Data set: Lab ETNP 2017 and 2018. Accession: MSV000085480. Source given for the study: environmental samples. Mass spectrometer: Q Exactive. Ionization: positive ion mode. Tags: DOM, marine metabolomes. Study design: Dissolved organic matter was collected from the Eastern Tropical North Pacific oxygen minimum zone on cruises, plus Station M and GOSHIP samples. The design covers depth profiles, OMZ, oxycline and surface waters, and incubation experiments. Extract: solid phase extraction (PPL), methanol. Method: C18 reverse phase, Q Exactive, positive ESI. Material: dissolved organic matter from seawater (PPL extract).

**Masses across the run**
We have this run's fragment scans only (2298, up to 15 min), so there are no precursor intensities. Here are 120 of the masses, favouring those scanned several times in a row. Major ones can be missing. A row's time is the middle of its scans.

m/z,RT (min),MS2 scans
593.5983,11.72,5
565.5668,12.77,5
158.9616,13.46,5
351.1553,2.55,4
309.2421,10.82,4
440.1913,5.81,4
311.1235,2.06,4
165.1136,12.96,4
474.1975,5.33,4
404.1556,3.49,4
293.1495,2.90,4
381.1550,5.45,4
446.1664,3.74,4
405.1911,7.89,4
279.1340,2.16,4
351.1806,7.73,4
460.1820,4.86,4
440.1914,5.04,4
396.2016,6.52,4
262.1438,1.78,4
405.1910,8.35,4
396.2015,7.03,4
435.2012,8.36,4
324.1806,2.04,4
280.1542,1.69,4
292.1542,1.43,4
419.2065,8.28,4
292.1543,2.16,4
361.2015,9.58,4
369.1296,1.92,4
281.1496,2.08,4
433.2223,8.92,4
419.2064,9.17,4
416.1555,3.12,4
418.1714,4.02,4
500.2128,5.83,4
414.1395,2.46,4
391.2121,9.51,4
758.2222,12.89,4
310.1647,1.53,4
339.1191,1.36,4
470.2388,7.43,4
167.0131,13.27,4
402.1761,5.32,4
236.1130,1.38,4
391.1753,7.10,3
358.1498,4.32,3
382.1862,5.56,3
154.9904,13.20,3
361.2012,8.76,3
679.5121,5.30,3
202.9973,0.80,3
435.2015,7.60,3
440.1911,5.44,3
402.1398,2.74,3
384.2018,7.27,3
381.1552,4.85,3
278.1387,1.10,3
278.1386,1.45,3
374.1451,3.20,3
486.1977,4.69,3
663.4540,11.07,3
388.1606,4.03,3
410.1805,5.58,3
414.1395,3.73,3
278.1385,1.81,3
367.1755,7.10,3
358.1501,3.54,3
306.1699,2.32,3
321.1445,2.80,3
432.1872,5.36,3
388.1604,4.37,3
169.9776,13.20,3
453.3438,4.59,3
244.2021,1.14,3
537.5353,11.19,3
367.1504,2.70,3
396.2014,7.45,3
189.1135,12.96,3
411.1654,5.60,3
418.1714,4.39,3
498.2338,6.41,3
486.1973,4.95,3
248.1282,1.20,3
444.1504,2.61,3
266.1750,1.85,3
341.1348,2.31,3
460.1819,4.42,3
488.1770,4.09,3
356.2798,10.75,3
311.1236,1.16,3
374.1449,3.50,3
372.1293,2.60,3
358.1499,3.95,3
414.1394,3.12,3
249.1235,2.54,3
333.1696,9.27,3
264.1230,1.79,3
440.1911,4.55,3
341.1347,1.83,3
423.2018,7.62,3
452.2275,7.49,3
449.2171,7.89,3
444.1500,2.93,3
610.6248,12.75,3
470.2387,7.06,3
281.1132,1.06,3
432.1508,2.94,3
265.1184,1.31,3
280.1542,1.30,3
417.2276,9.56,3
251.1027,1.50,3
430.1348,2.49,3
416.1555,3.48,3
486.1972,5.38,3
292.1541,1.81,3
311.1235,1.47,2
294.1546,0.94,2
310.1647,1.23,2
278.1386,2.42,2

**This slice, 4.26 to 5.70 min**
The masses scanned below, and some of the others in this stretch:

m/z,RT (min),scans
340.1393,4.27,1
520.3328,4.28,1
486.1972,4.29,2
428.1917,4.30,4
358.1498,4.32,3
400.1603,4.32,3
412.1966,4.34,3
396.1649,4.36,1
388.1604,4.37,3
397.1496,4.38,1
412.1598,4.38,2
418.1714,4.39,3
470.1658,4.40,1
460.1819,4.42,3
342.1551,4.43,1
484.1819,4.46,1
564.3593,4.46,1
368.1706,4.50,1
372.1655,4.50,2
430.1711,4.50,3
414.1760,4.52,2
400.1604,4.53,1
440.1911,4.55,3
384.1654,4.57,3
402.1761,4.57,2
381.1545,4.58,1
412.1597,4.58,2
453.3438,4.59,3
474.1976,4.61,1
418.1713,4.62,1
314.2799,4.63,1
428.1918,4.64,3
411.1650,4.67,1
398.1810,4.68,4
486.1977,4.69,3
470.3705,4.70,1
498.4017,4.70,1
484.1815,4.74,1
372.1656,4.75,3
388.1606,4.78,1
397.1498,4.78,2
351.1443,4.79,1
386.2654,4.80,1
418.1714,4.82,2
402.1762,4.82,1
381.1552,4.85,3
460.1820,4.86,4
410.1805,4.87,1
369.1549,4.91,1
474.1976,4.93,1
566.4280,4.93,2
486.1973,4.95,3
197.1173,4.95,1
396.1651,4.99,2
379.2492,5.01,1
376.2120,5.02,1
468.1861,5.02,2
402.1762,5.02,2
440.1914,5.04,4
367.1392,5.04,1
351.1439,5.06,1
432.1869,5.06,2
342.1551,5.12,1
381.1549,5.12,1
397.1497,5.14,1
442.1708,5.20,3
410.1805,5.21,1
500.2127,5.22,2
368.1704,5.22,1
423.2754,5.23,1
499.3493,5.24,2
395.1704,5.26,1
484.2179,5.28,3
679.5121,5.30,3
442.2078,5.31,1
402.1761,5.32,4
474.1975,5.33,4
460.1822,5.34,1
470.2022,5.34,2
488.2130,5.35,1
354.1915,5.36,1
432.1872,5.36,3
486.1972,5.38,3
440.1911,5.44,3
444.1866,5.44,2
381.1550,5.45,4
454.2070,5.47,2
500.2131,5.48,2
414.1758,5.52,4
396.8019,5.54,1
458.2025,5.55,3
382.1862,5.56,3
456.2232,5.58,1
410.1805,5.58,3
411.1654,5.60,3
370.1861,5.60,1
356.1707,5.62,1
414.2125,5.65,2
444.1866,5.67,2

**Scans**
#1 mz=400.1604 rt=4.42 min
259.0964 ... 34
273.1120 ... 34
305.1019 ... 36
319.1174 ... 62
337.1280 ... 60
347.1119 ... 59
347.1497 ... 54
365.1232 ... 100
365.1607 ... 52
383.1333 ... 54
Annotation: Likely formula C18H22O9 ([M+NH4]+, ion C18H26NO9+). Estimated probability 0.99.
Assigned peaks:
- 259.0964 = C15H15O4+
- 273.1120 = C16H17O4+
- 305.1019 = C16H17O6+
- 319.1174 = C17H19O6+
- 337.1280 = C17H21O7+
- 347.1119 = C18H19O7+
- 365.1232 = C18H21O8+
- 383.1333 = C18H23O9+

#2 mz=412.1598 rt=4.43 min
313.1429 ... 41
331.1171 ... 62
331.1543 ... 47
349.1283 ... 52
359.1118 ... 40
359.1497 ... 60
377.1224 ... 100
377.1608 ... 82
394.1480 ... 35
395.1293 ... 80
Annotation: Ion formula C19H26NO9+; adduct and structure open. Estimated probability 0.99.
Assigned peaks:
- 331.1171 = C18H19O6+
- 349.1283 = C18H21O7+
- 359.1118 = C19H19O7+
- 377.1224 = C19H21O8+
- 394.1480 = C19H24NO8+

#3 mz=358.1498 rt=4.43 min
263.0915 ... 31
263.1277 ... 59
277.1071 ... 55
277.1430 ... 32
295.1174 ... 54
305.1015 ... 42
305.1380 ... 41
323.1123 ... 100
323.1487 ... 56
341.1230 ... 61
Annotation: Likely formula C16H20O8 ([M+NH4]+, ion C16H24NO8+). Estimated probability 0.99.
Assigned peaks:
- 263.0915 = C14H15O5+
- 263.1277 = C15H19O4+
- 277.1071 = C15H17O5+
- 295.1174 = C15H19O6+
- 305.1015 = C16H17O6+
- 323.1123 = C16H19O7+
- 341.1230 = C16H21O8+

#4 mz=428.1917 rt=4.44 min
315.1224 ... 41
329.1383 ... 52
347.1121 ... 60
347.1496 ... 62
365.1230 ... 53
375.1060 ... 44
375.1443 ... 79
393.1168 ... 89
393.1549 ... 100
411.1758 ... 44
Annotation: Likely formula C20H26O9 ([M+NH4]+, ion C20H30NO9+). Estimated probability 0.99.
Assigned peaks:
- 315.1224 = C18H19O5+
- 329.1383 = C19H21O5+
- 347.1121 = C18H19O7+
- 347.1496 = C19H23O6+
- 365.1230 = C18H21O8+
- 375.1443 = C20H23O7+
- 393.1549 = C20H25O8+

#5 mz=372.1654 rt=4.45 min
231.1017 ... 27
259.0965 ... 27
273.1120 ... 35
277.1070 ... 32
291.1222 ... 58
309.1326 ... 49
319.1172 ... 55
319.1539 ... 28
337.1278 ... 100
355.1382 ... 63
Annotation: Likely formula C17H22O8 ([M+NH4]+, ion C17H26NO8+). Estimated probability 0.97.
Assigned peaks:
- 231.1017 = C14H15O3+
- 259.0965 = C15H15O4+
- 273.1120 = C16H17O4+
- 277.1070 = C15H17O5+
- 291.1222 = C16H19O5+
- 309.1326 = C16H21O6+
- 319.1172 = C17H19O6+
- 337.1278 = C17H21O7+
- 355.1382 = C17H23O8+

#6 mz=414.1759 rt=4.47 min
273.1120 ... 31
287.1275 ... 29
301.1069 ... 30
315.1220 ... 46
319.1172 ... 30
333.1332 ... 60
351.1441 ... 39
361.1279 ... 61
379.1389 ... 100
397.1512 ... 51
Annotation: Likely formula C19H24O9 ([M+NH4]+, ion C19H28NO9+). Estimated probability 0.98.
Assigned peaks:
- 273.1120 = C16H17O4+
- 287.1275 = C17H19O4+
- 301.1069 = C17H17O5+
- 315.1220 = C18H19O5+
- 319.1172 = C17H19O6+
- 333.1332 = C18H21O6+
- 351.1441 = C18H23O7+
- 361.1279 = C19H21O7+
- 379.1389 = C19H23O8+
- 397.1512 = C19H25O9+

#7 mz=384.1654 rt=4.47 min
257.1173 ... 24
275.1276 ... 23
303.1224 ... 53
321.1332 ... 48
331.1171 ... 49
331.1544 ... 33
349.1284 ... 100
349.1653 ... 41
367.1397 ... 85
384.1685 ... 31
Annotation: Ion formula C18H26NO8+; adduct and structure open. Estimated probability 1.00.
Assigned peaks:
- 257.1173 = C16H17O3+
- 275.1276 = C16H19O4+
- 303.1224 = C17H19O5+
- 321.1332 = C17H21O6+
- 331.1171 = C18H19O6+
- 349.1284 = C18H21O7+
- 367.1397 = C18H23O8+
- 384.1685 = precursor

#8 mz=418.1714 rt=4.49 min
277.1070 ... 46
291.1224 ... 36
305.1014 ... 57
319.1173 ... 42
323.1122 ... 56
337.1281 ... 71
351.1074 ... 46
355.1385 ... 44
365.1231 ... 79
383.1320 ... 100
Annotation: Likely formula C18H24O10 ([M+NH4]+, ion C18H28NO10+). Estimated probability 0.95.
Assigned peaks:
- 277.1070 = C15H17O5+
- 291.1224 = C16H19O5+
- 305.1014 = C16H17O6+
- 319.1173 = C17H19O6+
- 323.1122 = C16H19O7+
- 337.1281 = C17H21O7+
- 351.1074 = C17H19O8+
- 355.1385 = C17H23O8+
- 365.1231 = C18H21O8+
- 383.1320 = C18H23O9+

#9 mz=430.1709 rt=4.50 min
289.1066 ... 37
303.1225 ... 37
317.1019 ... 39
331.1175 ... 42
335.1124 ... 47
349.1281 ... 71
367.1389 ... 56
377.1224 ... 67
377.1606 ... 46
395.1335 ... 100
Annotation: Likely formula C19H24O10 ([M+NH4]+, ion C19H28NO10+). Estimated probability 0.98.
Assigned peaks:
- 289.1066 = C16H17O5+
- 303.1225 = C17H19O5+
- 317.1019 = C17H17O6+
- 331.1175 = C18H19O6+
- 335.1124 = C17H19O7+
- 349.1281 = C18H21O7+
- 367.1389 = C18H23O8+
- 377.1224 = C19H21O8+
- 395.1335 = C19H23O9+

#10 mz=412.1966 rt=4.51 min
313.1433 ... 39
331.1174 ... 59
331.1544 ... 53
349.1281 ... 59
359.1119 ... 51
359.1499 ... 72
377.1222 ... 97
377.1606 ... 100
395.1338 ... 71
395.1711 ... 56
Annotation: Likely formula C20H26O8 ([M+NH4]+, ion C20H30NO8+). Estimated probability 0.97.
Assigned peaks:
- 313.1433 = C19H21O4+
- 331.1174 = C18H19O6+
- 331.1544 = C19H23O5+
- 349.1281 = C18H21O7+
- 359.1499 = C20H23O6+
- 377.1606 = C20H25O7+
- 395.1711 = C20H27O8+

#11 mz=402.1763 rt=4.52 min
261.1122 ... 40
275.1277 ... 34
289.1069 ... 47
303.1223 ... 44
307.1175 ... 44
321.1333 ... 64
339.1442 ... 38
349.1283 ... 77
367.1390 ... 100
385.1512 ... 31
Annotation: Likely formula C18H24O9 ([M+NH4]+, ion C18H28NO9+). Estimated probability 1.00.
Assigned peaks:
- 261.1122 = C15H17O4+
- 275.1277 = C16H19O4+
- 289.1069 = C16H17O5+
- 303.1223 = C17H19O5+
- 307.1175 = C16H19O6+
- 321.1333 = C17H21O6+
- 339.1442 = C17H23O7+
- 349.1283 = C18H21O7+
- 367.1390 = C18H23O8+
- 385.1512 = C18H25O9+

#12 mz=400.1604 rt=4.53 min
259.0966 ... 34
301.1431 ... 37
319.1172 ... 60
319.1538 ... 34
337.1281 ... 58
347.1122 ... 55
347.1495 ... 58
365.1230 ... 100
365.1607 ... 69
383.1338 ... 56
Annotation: Likely formula C18H22O9 ([M+NH4]+, ion C18H26NO9+). Estimated probability 0.99.
Assigned peaks:
- 259.0966 = C15H15O4+
- 319.1172 = C17H19O6+
- 337.1281 = C17H21O7+
- 347.1122 = C18H19O7+
- 365.1230 = C18H21O8+
- 383.1338 = C18H23O9+

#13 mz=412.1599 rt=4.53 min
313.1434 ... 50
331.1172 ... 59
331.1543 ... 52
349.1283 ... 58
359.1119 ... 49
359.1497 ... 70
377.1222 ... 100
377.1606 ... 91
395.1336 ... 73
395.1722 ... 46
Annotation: Ion formula C19H26NO9+; adduct and structure open. Estimated probability 0.99.
Assigned peaks:
- 331.1172 = C18H19O6+
- 349.1283 = C18H21O7+
- 359.1119 = C19H19O7+
- 377.1222 = C19H21O8+
- 395.1336 = C19H23O9+

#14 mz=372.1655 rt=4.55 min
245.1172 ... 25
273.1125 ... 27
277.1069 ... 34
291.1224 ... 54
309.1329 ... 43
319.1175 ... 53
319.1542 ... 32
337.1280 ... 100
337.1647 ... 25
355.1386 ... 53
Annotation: Likely formula C17H22O8 ([M+NH4]+, ion C17H26NO8+). Estimated probability 0.96.
Assigned peaks:
- 245.1172 = C15H17O3+
- 273.1125 = C16H17O4+
- 277.1069 = C15H17O5+
- 291.1224 = C16H19O5+
- 309.1329 = C16H21O6+
- 319.1175 = C17H19O6+
- 337.1280 = C17H21O7+
- 355.1386 = C17H23O8+

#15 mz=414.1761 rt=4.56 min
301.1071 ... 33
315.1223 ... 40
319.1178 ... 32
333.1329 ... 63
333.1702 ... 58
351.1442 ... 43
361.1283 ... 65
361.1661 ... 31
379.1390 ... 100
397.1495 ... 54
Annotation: Likely formula C19H24O9 ([M+NH4]+, ion C19H28NO9+). Estimated probability 0.98.
Assigned peaks:
- 301.1071 = C17H17O5+
- 315.1223 = C18H19O5+
- 319.1178 = C17H19O6+
- 333.1329 = C18H21O6+
- 351.1442 = C18H23O7+
- 361.1283 = C19H21O7+
- 379.1390 = C19H23O8+
- 397.1495 = C19H25O9+

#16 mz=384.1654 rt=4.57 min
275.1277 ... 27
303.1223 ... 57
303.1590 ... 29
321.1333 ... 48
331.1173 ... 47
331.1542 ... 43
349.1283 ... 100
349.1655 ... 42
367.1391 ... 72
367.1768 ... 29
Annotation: Likely formula C18H22O8 ([M+NH4]+, ion C18H26NO8+). Estimated probability 0.99.
Assigned peaks:
- 275.1277 = C16H19O4+
- 303.1223 = C17H19O5+
- 321.1333 = C17H21O6+
- 331.1173 = C18H19O6+
- 349.1283 = C18H21O7+
- 367.1391 = C18H23O8+

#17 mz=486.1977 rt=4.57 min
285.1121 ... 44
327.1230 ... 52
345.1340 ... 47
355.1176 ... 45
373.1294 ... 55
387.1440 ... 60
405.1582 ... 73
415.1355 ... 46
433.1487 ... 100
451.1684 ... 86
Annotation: Ion formula C22H32NO11+; adduct and structure open. Estimated probability 0.99.
Assigned peaks:
- 327.1230 = C19H19O5+
- 345.1340 = C19H21O6+
- 355.1176 = C20H19O6+
- 373.1294 = C20H21O7+
- 387.1440 = C21H23O7+
- 433.1487 = C22H25O9+

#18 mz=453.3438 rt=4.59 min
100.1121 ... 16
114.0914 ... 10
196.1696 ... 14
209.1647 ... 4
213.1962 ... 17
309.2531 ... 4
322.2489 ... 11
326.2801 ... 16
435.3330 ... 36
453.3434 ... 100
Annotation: Ion formula C24H45N4O4+; adduct and structure open. Estimated probability 1.00.
Assigned peaks:
- 100.1121 = C6H14N+
- 114.0914 = C6H12NO+
- 196.1696 = C12H22NO+
- 209.1647 = C12H21N2O+
- 213.1962 = C12H25N2O+
- 309.2531 = C18H33N2O2+
- 322.2489 = C18H32N3O2+
- 326.2801 = C18H36N3O2+
- 435.3330 = C24H43N4O3+
- 453.3434 = precursor

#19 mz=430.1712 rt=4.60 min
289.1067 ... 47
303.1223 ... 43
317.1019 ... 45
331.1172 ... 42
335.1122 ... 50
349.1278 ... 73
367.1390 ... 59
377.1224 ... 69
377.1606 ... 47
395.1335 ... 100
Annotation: Likely formula C19H24O10 ([M+NH4]+, ion C19H28NO10+). Estimated probability 0.98.
Assigned peaks:
- 289.1067 = C16H17O5+
- 303.1223 = C17H19O5+
- 317.1019 = C17H17O6+
- 331.1172 = C18H19O6+
- 335.1122 = C17H19O7+
- 349.1278 = C18H21O7+
- 367.1390 = C18H23O8+
- 377.1224 = C19H21O8+
- 395.1335 = C19H23O9+

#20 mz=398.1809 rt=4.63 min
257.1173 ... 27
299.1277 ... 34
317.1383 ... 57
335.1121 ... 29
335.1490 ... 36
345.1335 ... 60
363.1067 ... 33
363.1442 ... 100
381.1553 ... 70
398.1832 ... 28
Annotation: Likely formula C19H24O8 ([M+NH4]+, ion C19H28NO8+). Estimated probability 0.99.
Assigned peaks:
- 257.1173 = C16H17O3+
- 299.1277 = C18H19O4+
- 317.1383 = C18H21O5+
- 335.1121 = C17H19O7+
- 335.1490 = C18H23O6+
- 345.1335 = C19H21O6+
- 363.1442 = C19H23O7+
- 381.1553 = C19H25O8+
- 398.1832 = precursor

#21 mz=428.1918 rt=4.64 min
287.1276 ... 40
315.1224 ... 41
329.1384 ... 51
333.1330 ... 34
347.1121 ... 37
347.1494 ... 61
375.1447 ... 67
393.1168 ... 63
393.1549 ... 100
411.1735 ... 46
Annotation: Likely formula C20H26O9 ([M+NH4]+, ion C20H30NO9+). Estimated probability 0.99.
Assigned peaks:
- 287.1276 = C17H19O4+
- 315.1224 = C18H19O5+
- 329.1384 = C19H21O5+
- 333.1330 = C18H21O6+
- 347.1121 = C18H19O7+
- 347.1494 = C19H23O6+
- 375.1447 = C20H23O7+
- 393.1549 = C20H25O8+

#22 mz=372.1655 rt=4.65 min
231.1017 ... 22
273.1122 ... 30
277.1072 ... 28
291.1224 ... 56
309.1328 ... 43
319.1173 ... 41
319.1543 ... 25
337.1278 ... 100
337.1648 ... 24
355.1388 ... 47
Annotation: Likely formula C17H22O8 ([M+NH4]+, ion C17H26NO8+). Estimated probability 0.97.
Assigned peaks:
- 231.1017 = C14H15O3+
- 273.1122 = C16H17O4+
- 277.1072 = C15H17O5+
- 291.1224 = C16H19O5+
- 309.1328 = C16H21O6+
- 319.1173 = C17H19O6+
- 337.1278 = C17H21O7+
- 355.1388 = C17H23O8+

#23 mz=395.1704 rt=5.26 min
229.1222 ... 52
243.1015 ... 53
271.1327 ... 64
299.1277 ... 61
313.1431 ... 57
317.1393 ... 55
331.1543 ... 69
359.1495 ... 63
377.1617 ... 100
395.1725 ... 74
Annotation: Likely formula C20H26O8 ([M+H]+, ion C20H27O8+). Estimated probability 0.93. Class: Prenol lipids.
Assigned peaks:
- 229.1222 = C15H17O2+
- 243.1015 = C15H15O3+
- 271.1327 = C17H19O3+
- 299.1277 = C18H19O4+
- 313.1431 = C19H21O4+
- 317.1393 = C18H21O5+
- 331.1543 = C19H23O5+
- 359.1495 = C20H23O6+
- 395.1725 = precursor

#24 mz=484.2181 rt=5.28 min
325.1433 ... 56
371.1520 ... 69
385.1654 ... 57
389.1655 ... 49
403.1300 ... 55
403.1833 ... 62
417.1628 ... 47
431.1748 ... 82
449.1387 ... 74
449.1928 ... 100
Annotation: Ion formula C23H34NO10+; adduct and structure open.

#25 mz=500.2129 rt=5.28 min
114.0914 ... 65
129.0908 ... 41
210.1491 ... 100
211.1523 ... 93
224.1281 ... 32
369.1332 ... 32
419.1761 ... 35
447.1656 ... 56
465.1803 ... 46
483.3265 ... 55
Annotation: Best ion formula, uncertain: C23H34NO11+. This scan alone may not settle the call. Estimated probability 0.87.
Assigned peaks:
- 129.0908 = C7H13O2+
- 210.1491 = C12H20NO2+
- 224.1281 = C12H18NO3+
- 369.1332 = C21H21O6+
- 447.1656 = C23H27O9+

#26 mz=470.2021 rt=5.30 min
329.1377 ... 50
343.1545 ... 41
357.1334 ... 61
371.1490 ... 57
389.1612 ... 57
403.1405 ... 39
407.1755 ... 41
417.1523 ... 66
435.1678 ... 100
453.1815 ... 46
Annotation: Ion formula C22H32NO10+; adduct and structure open. Estimated probability 1.00.
Assigned peaks:
- 329.1377 = C19H21O5+
- 343.1545 = C20H23O5+
- 357.1334 = C20H21O6+
- 371.1490 = C21H23O6+
- 389.1612 = C21H25O7+
- 403.1405 = C21H23O8+

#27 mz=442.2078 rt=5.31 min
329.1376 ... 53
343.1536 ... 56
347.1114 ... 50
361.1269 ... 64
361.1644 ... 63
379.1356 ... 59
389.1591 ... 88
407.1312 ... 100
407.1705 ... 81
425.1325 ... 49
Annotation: Likely formula C21H28O9 ([M+NH4]+, ion C21H32NO9+). Estimated probability 0.89.
Assigned peaks:
- 329.1376 = C19H21O5+
- 343.1536 = C20H23O5+
- 347.1114 = C18H19O7+
- 361.1269 = C19H21O7+
- 361.1644 = C20H25O6+
- 389.1591 = C21H25O7+
- 407.1705 = C21H27O8+

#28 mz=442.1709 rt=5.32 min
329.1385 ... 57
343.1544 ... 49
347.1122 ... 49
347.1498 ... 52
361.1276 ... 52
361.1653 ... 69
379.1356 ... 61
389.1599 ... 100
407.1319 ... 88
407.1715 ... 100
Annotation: Likely formula C20H24O10 ([M+NH4]+, ion C20H28NO10+). Estimated probability 0.96.
Assigned peaks:
- 329.1385 = C19H21O5+
- 347.1122 = C18H19O7+
- 347.1498 = C19H23O6+
- 361.1276 = C19H21O7+
- 407.1319 = C20H23O9+

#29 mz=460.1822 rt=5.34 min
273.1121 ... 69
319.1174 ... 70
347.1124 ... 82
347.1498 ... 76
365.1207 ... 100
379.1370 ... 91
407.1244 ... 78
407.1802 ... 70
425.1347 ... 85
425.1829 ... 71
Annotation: Ion formula C20H30NO11+; adduct and structure open. Estimated probability 0.99.
Assigned peaks:
- 319.1174 = C17H19O6+
- 347.1124 = C18H19O7+
- 347.1498 = C19H23O6+
- 407.1802 = C17H29NO10+•

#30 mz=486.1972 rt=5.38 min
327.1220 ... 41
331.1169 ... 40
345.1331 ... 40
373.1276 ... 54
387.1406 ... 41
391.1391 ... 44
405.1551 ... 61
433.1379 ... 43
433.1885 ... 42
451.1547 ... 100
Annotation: Ion formula C22H32NO11+; adduct and structure open. This scan alone may not settle the call. Estimated probability 0.98.
Assigned peaks:
- 327.1220 = C19H19O5+
- 345.1331 = C19H21O6+
- 373.1276 = C20H21O7+
- 391.1391 = C20H23O8+
- 405.1551 = C21H25O8+

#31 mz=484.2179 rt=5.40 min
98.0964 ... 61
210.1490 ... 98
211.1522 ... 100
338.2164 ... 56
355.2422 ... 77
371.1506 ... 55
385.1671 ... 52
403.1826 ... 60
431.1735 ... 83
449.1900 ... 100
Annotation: Ion formula C23H34NO10+; adduct and structure open.

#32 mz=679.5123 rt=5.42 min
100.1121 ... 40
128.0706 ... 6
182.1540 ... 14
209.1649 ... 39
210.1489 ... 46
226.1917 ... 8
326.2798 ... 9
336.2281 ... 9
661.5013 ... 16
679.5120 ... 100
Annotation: [M+H]+ of C36H66N6O6; a weak lead is O=C1CCCCC(=O)NCCCCCCNC(=O)CCCCC(=O)NCCCCCCNC(=O)CCCCC(=O)NCCCCCCN1 or something close to it. Estimated probability 0.51. Class: Lactams.
Chance of each structure for C36H66N6O6 [M+H]+:
- 35% O=C1CCCCC(=O)NCCCCCCNC(=O)CCCCC(=O)NCCCCCCNC(=O)CCCCC(=O)NCCCCCCN1
- 65% something else
Assigned peaks:
- 100.1121 = C6H14N+
- 128.0706 = C6H10NO2+
- 182.1540 = C11H20NO+
- 209.1649 = C12H21N2O+
- 210.1489 = C12H20NO2+
- 226.1917 = C12H24N3O+
- 326.2798 = C18H36N3O2+
- 336.2281 = C18H30N3O3+
- 661.5013 = C36H65N6O5+
- 679.5120 = precursor

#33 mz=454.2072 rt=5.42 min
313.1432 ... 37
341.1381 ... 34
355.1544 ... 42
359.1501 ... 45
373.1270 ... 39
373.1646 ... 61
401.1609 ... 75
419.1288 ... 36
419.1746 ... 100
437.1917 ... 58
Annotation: Ion formula C22H32NO9+; adduct and structure open. Estimated probability 0.99.
Assigned peaks:
- 313.1432 = C19H21O4+
- 341.1381 = C20H21O5+
- 355.1544 = C21H23O5+
- 359.1501 = C20H23O6+
- 373.1270 = C20H21O7+
- 373.1646 = C21H25O6+
- 401.1609 = C22H25O7+

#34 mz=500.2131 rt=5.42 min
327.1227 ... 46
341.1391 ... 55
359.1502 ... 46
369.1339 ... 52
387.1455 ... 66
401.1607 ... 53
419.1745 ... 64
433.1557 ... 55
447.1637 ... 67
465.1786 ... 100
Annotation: Likely formula C23H30O11 ([M+NH4]+, ion C23H34NO11+).

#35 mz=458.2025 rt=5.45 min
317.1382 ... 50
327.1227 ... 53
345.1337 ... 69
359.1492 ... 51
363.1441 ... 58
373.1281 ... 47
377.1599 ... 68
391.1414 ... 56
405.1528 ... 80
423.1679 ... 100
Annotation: Likely formula C21H28O10 ([M+NH4]+, ion C21H32NO10+). Estimated probability 0.97.
Assigned peaks:
- 317.1382 = C18H21O5+
- 327.1227 = C19H19O5+
- 345.1337 = C19H21O6+
- 359.1492 = C20H23O6+
- 363.1441 = C19H23O7+
- 373.1281 = C20H21O7+
- 377.1599 = C20H25O7+
- 405.1528 = C21H25O8+

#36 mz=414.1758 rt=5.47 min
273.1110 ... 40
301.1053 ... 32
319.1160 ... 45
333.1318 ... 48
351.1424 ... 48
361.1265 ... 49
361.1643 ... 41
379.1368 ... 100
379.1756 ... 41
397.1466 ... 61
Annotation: Best ion formula, uncertain: C19H28NO9+. Another ion of the same compound would help confirm this.

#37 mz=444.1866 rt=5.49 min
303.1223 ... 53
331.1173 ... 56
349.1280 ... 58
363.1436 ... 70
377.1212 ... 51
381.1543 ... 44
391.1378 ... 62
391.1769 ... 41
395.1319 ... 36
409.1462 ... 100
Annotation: Likely formula C20H26O10 ([M+NH4]+, ion C20H30NO10+). Estimated probability 0.97.
Assigned peaks:
- 303.1223 = C17H19O5+
- 331.1173 = C18H19O6+
- 349.1280 = C18H21O7+
- 363.1436 = C19H23O7+
- 381.1543 = C19H25O8+
- 391.1378 = C20H23O8+
- 395.1319 = C19H23O9+

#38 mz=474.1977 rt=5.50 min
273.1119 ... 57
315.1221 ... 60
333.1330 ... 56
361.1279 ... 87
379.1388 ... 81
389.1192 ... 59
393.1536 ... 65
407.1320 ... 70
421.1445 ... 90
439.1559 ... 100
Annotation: Likely formula C21H28O11 ([M+NH4]+, ion C21H32NO11+). Estimated probability 0.90.
Assigned peaks:
- 315.1221 = C18H19O5+
- 333.1330 = C18H21O6+
- 361.1279 = C19H21O7+
- 379.1388 = C19H23O8+
- 393.1536 = C20H25O8+
- 407.1320 = C20H23O9+

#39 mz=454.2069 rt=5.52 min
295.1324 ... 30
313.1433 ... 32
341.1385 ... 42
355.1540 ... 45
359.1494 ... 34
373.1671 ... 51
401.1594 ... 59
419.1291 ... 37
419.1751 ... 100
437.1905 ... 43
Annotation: Ion formula C22H32NO9+; adduct and structure open. This scan alone may not settle the call.

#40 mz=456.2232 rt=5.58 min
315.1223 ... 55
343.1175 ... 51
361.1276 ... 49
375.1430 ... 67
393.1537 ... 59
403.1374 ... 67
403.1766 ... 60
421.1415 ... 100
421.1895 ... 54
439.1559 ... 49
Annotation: Best ion formula, uncertain: C22H34NO9+.

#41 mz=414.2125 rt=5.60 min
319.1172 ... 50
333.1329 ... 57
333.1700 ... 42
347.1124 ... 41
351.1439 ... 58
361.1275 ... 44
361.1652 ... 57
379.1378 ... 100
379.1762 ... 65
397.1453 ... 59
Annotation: Likely formula C20H28O8 ([M+NH4]+, ion C20H32NO8+). Estimated probability 0.96.
Assigned peaks:
- 319.1172 = C17H19O6+
- 333.1329 = C18H21O6+
- 333.1700 = C19H25O5+
- 351.1439 = C18H23O7+
- 361.1652 = C20H25O6+
- 379.1762 = C20H27O7+

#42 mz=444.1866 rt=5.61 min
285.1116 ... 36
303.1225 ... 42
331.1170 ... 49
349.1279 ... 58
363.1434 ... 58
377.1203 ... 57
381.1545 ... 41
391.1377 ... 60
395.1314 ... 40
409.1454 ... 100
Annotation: Likely formula C20H26O10 ([M+NH4]+, ion C20H30NO10+). Estimated probability 0.97.
Assigned peaks:
- 285.1116 = C17H17O4+
- 303.1225 = C17H19O5+
- 331.1170 = C18H19O6+
- 349.1279 = C18H21O7+
- 363.1434 = C19H23O7+
- 381.1545 = C19H25O8+
- 391.1377 = C20H23O8+

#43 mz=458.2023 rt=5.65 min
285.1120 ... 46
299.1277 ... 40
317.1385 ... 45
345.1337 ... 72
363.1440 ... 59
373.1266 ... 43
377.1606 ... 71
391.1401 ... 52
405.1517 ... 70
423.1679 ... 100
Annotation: Likely formula C21H28O10 ([M+NH4]+, ion C21H32NO10+). Estimated probability 0.96.
Assigned peaks:
- 299.1277 = C18H19O4+
- 317.1385 = C18H21O5+
- 345.1337 = C19H21O6+
- 363.1440 = C19H23O7+
- 373.1266 = C20H21O7+
- 377.1606 = C20H25O7+
- 391.1401 = C20H23O8+

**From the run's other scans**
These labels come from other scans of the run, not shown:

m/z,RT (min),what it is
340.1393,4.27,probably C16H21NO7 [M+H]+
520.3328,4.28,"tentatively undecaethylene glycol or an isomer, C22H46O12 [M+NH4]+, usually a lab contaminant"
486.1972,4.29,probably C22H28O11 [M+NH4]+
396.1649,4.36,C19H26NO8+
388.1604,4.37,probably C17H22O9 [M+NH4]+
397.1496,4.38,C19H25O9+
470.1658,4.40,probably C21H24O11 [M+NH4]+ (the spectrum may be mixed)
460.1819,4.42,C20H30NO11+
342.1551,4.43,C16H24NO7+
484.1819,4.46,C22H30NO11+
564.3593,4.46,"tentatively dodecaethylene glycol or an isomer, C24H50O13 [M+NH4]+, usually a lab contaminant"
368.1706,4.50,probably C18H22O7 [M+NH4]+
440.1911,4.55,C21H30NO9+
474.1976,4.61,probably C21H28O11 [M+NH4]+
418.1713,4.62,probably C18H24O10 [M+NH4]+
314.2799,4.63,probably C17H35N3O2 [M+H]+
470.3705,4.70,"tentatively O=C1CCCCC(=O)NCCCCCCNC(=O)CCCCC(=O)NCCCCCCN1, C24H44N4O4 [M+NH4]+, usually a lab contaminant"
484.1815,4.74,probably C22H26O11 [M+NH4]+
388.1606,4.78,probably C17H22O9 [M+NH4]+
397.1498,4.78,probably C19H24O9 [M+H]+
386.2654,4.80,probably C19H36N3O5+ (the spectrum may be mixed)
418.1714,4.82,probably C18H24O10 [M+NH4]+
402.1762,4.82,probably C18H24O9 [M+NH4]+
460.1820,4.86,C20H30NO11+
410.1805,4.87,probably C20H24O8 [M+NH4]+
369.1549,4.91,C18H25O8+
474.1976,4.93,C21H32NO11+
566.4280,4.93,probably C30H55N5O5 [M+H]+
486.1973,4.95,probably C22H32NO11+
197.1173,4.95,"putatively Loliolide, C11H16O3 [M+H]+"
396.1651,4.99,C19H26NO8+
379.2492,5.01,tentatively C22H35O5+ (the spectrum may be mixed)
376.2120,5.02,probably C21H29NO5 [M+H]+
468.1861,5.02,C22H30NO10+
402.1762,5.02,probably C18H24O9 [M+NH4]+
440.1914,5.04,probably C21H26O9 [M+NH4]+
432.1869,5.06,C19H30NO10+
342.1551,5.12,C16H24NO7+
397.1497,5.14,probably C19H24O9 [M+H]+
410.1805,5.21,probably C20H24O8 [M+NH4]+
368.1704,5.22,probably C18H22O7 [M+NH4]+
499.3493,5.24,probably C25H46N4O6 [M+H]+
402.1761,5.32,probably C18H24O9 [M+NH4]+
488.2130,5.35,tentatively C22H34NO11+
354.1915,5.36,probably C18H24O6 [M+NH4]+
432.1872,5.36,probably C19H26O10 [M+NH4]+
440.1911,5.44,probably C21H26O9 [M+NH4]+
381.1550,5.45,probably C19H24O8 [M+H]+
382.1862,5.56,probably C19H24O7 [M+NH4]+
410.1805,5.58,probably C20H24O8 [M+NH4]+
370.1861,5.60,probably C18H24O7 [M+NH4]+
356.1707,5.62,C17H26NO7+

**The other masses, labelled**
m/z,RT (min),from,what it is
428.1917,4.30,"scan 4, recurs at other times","probably C20H26O9 [M+NH4]+ (perhaps background, or a peak's tail)"
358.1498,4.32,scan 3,probably C16H20O8 [M+NH4]+
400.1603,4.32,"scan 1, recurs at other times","probably C18H22O9 [M+NH4]+ (perhaps background, or a peak's tail)"
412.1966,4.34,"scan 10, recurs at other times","probably C20H26O8 [M+NH4]+ (perhaps background, or a peak's tail)"
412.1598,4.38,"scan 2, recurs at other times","C19H26NO9+ (perhaps background, or a peak's tail)"
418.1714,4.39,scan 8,probably C18H24O10 [M+NH4]+
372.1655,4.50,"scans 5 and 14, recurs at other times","probably C17H22O8 [M+NH4]+ (perhaps background, or a peak's tail)"
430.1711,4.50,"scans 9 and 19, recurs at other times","probably C19H24O10 [M+NH4]+ (perhaps background, or a peak's tail)"
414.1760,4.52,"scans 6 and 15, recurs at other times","probably C19H24O9 [M+NH4]+ (perhaps background, or a peak's tail)"
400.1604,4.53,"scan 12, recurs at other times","probably C18H22O9 [M+NH4]+ (perhaps background, or a peak's tail)"
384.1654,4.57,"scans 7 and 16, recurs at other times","probably C18H22O8 [M+NH4]+ (perhaps background, or a peak's tail)"
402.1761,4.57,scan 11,probably C18H24O9 [M+NH4]+
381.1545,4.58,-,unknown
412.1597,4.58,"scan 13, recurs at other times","C19H26NO9+ (perhaps background, or a peak's tail)"
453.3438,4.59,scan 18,C24H45N4O4+
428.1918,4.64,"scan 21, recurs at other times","probably C20H26O9 [M+NH4]+ (perhaps background, or a peak's tail)"
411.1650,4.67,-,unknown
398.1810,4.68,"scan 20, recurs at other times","probably C19H24O8 [M+NH4]+ (perhaps background, or a peak's tail)"
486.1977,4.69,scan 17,C22H32NO11+
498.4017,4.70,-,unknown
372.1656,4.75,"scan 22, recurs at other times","probably C17H22O8 [M+NH4]+ (perhaps background, or a peak's tail)"
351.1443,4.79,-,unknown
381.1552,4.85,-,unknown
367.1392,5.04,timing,probably [M+H-H2O]+ of the molecule that gives 402.1762 (C18H24O9)
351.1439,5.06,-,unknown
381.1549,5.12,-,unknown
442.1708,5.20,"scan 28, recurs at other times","probably C20H24O10 [M+NH4]+ (perhaps background, or a peak's tail)"
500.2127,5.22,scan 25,tentatively C23H34NO11+
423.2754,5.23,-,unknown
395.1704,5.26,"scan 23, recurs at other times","probably C20H26O8 [M+H]+ (perhaps background, or a peak's tail)"
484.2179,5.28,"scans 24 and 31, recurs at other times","probably C23H34NO10+ (perhaps background, or a peak's tail)"
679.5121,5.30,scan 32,"tentatively O=C1CCCCC(=O)NCCCCCCNC(=O)CCCCC(=O)NCCCCCCNC(=O)CCCCC(=O)NCCCCCCN1 or an isomer, C36H66N6O6 [M+H]+, usually a lab contaminant"
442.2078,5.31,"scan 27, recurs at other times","probably C21H28O9 [M+NH4]+ (perhaps background, or a peak's tail)"
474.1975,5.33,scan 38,probably C21H28O11 [M+NH4]+
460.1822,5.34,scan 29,C20H30NO11+
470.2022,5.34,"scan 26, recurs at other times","C22H32NO10+ (perhaps background, or a peak's tail)"
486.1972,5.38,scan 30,probably C22H32NO11+
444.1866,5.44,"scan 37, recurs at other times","probably C20H26O10 [M+NH4]+ (perhaps background, or a peak's tail)"
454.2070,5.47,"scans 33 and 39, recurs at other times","C22H32NO9+ (perhaps background, or a peak's tail)"
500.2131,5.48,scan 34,probably C23H30O11 [M+NH4]+
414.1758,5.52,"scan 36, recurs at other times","tentatively C19H28NO9+ (perhaps background, or a peak's tail)"
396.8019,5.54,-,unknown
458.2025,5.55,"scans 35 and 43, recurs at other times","probably C21H28O10 [M+NH4]+ (perhaps background, or a peak's tail)"
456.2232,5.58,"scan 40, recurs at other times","tentatively C22H34NO9+ (perhaps background, or a peak's tail)"
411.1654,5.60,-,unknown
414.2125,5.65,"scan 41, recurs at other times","probably C20H28O8 [M+NH4]+ (perhaps background, or a peak's tail)"
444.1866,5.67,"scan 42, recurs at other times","probably C20H26O10 [M+NH4]+ (perhaps background, or a peak's tail)"

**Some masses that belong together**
- At 5.02 min, 2 masses probably come from one molecule, C18H24O9: 402.1762 [M+NH4]+ and 367.1392 [M+H-H2O]+.